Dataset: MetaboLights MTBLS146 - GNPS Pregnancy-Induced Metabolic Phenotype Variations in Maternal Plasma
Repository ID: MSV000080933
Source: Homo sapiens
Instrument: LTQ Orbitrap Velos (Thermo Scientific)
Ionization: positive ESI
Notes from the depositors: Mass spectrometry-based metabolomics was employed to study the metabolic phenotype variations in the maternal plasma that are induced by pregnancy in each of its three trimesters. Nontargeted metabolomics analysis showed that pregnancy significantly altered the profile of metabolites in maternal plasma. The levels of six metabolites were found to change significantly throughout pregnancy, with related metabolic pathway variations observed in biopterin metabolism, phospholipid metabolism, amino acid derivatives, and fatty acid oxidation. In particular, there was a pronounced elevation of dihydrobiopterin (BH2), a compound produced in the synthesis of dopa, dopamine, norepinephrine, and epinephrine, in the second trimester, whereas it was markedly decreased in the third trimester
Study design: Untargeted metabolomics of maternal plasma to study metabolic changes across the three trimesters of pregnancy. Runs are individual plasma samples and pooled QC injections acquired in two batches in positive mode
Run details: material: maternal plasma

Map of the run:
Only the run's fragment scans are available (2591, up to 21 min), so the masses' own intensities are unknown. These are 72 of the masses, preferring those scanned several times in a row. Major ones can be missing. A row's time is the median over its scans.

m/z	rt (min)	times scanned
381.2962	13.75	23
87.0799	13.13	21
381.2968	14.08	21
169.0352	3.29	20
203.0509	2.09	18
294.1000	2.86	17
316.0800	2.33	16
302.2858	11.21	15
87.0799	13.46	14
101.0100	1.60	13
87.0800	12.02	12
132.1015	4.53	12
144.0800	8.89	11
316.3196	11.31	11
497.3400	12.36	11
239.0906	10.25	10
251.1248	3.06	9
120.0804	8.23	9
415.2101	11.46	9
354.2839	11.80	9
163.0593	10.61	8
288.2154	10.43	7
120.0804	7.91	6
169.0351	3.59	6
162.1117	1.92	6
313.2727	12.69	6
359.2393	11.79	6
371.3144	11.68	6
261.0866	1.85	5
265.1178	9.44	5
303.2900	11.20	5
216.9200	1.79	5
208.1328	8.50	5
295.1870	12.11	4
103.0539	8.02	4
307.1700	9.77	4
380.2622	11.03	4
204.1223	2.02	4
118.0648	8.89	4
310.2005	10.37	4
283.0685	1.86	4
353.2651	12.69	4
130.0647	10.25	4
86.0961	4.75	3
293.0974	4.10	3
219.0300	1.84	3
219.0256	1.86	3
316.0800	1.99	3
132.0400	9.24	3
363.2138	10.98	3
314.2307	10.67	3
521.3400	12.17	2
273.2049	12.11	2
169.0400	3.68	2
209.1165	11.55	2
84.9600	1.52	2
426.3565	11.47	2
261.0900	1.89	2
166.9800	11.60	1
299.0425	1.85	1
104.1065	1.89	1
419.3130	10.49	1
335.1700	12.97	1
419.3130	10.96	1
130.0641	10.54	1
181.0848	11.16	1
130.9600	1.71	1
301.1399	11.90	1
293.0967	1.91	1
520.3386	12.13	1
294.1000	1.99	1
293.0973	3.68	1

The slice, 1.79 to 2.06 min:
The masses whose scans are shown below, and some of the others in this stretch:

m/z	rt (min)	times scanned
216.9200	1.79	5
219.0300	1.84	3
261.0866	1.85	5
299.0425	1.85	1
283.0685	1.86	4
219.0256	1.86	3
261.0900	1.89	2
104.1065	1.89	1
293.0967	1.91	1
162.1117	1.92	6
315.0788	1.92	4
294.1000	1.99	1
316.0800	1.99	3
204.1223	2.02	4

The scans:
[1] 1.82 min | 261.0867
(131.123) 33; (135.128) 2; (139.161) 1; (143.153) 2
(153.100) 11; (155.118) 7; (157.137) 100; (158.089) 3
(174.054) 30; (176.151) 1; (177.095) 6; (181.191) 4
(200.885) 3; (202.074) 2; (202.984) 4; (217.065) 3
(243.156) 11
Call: Ion formula probably C8H18N2NaO4S+. Some main peaks are unassigned, so the spectrum may be mixed.

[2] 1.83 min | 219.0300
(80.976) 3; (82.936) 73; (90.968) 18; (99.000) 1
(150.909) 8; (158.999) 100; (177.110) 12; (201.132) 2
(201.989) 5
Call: Likely inorganic or metal-containing ion. This scan alone may not settle the call. Estimated probability 0.78.

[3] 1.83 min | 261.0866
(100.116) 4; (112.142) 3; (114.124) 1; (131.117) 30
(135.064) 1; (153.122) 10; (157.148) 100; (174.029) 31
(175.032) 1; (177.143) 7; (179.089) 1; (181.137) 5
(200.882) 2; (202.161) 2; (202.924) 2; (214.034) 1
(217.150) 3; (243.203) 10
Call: The ion is C8H18N2NaO4S+. This scan alone may not settle the call. Some main peaks are unassigned, so the spectrum may be mixed.

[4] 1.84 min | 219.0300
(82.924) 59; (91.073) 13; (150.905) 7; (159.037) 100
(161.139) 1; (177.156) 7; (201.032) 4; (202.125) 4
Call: Likely inorganic or metal-containing ion. This scan alone may not settle the call. Estimated probability 0.78.

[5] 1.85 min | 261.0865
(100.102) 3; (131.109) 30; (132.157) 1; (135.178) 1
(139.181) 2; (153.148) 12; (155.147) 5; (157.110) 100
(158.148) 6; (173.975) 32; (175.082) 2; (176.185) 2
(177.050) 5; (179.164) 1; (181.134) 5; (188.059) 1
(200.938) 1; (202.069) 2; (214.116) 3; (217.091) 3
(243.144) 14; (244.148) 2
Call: Likely 4-(2-Hydroxyethyl)-1-piperazineethanesulfonic acid, O=S(=O)(O)CCN1CCN(CCO)CC1 (C8H18N2O4S, [M+Na]+). This scan alone may not settle the call. Estimated probability 0.88.
Ranked candidates for C8H18N2O4S [M+Na]+:
  0.88 4-(2-Hydroxyethyl)-1-piperazineethanesulfonic acid, O=S(=O)(O)CCN1CCN(CCO)CC1
  0.12 other

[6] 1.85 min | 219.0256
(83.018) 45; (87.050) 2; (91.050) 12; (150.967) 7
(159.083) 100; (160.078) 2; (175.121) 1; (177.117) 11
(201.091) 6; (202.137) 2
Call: Likely inorganic or metal-containing ion. This scan alone may not settle the call. Estimated probability 0.78.

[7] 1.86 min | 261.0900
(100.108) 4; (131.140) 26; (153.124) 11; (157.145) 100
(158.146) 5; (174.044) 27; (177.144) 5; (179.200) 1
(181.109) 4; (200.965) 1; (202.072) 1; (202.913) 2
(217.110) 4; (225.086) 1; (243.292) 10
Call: Ion formula probably C8H18N2NaO4S+. This scan alone may not settle the call. Some main peaks are unassigned, so the spectrum may be mixed.

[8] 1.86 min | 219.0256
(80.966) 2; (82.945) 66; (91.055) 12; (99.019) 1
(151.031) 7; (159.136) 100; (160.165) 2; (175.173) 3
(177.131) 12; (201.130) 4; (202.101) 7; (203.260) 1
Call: Likely inorganic or metal-containing ion. This scan alone may not settle the call. Estimated probability 0.77.

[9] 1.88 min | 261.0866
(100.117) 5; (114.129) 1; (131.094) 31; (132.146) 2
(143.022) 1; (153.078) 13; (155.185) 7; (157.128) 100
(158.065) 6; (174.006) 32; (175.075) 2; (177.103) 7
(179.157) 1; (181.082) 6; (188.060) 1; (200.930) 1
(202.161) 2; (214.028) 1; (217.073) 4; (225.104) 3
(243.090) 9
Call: The ion is C8H18N2NaO4S+. This scan alone may not settle the call. Some main peaks are unassigned, so the spectrum may be mixed.

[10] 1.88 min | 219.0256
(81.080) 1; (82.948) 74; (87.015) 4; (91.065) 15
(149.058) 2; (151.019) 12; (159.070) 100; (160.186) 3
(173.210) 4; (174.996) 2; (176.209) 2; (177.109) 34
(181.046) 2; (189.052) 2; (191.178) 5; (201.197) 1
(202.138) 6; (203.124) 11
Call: Likely inorganic or metal-containing ion. This scan alone may not settle the call. Estimated probability 0.78.

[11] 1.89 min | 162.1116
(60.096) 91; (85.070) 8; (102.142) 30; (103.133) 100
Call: Ion formula probably C7H16NO3+. This scan alone may not settle the call. Some main peaks are unassigned, so the spectrum may be mixed.

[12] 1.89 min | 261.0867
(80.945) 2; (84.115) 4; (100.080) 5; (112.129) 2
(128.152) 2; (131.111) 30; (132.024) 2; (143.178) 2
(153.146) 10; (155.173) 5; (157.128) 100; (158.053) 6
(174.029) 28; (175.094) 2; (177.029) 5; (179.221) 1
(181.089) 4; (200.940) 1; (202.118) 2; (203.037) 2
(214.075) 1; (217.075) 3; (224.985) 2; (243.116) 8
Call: The ion is C8H18N2NaO4S+. This scan alone may not settle the call. Some main peaks are unassigned, so the spectrum may be mixed.

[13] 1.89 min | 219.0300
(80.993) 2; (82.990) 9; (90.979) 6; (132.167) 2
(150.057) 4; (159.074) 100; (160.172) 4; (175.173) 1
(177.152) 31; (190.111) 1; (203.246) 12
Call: Likely inorganic or metal-containing ion. This scan alone may not settle the call. Estimated probability 0.78.

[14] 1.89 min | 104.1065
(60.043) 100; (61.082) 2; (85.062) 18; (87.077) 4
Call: The ion is C5H14NO+. This scan alone may not settle the call. Estimated probability 0.92.
Peak formulas, by exact mass:
  60.043 C2H6NO+ (loss of C3H8)

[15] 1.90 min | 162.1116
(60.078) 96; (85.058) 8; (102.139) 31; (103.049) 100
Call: Ion formula probably C7H16NO3+. This scan alone may not settle the call. Some main peaks are unassigned, so the spectrum may be mixed.

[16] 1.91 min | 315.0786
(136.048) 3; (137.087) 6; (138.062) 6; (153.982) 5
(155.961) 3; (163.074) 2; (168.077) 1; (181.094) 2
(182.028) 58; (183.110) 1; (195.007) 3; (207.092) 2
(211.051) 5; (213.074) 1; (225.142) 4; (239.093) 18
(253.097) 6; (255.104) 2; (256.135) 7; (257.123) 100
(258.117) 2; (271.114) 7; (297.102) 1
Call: Ion formula probably C10H16N2NaO8+. This scan alone may not settle the call. Some main peaks are unassigned, so the spectrum may be mixed.

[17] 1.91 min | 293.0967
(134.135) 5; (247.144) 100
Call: The ion is C10H17N2O8+. This scan alone may not settle the call. Some main peaks are unassigned, so the spectrum may be mixed.

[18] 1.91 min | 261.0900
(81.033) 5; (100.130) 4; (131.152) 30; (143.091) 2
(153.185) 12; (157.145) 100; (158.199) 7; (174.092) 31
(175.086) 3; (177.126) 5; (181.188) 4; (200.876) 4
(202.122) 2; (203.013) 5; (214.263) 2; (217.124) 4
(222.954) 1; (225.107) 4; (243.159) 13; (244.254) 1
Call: Ion formula probably C8H18N2NaO4S+. This scan alone may not settle the call. Some main peaks are unassigned, so the spectrum may be mixed.

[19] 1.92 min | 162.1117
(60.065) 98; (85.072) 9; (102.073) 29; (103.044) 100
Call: Ion formula probably C7H16NO3+. This scan alone may not settle the call. Some main peaks are unassigned, so the spectrum may be mixed.

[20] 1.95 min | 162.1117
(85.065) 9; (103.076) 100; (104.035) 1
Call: The ion is C7H16NO3+. This scan alone may not settle the call. Estimated probability 0.91.
Peak formulas, by exact mass:
  85.065 C5H9O+ (loss of C2H7NO2)
  103.076 C5H11O2+ (loss of C2H5NO)

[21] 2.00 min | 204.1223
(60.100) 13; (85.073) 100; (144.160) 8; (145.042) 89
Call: The ion is C9H18NO4+. This scan alone may not settle the call. Some main peaks are unassigned, so the spectrum may be mixed.

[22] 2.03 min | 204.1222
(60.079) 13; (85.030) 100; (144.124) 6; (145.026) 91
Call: Ion formula probably C9H18NO4+. This scan alone may not settle the call. Some main peaks are unassigned, so the spectrum may be mixed.

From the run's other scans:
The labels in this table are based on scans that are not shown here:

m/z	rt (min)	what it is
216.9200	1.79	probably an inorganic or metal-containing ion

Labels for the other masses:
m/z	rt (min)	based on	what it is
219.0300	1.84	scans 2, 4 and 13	probably an inorganic or metal-containing ion
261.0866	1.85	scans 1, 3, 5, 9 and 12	likely 4-(2-Hydroxyethyl)-1-piperazineethanesulfonic acid, C8H18N2O4S [M+Na]+, usually a lab contaminant
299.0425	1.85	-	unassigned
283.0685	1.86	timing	probably [M+2Na-H]+ of the molecule that gives 261.0866 (C8H18N2O4S), usually a lab contaminant
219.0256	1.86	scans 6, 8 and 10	probably an inorganic or metal-containing ion
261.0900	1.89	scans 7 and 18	tentatively C8H18N2NaO4S+ (the spectrum may be mixed)
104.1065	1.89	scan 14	probably C5H14NO+
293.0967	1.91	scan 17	probably C10H17N2O8+ (the spectrum may be mixed)
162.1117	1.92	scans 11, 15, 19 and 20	tentatively C7H16NO3+ (the spectrum may be mixed)
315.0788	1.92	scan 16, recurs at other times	tentatively C10H16N2NaO8+ (the spectrum may be mixed) (perhaps background, or a peak's tail)
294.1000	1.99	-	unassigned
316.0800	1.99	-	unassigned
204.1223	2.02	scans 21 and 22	probably C9H18NO4+ (the spectrum may be mixed)

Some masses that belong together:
- At 1.85 min, 2 masses probably come from one molecule, likely 4-(2-Hydroxyethyl)-1-piperazineethanesulfonic acid (C8H18N2O4S), usually a lab contaminant: 261.0866 [M+Na]+ and 283.0685 [M+2Na-H]+.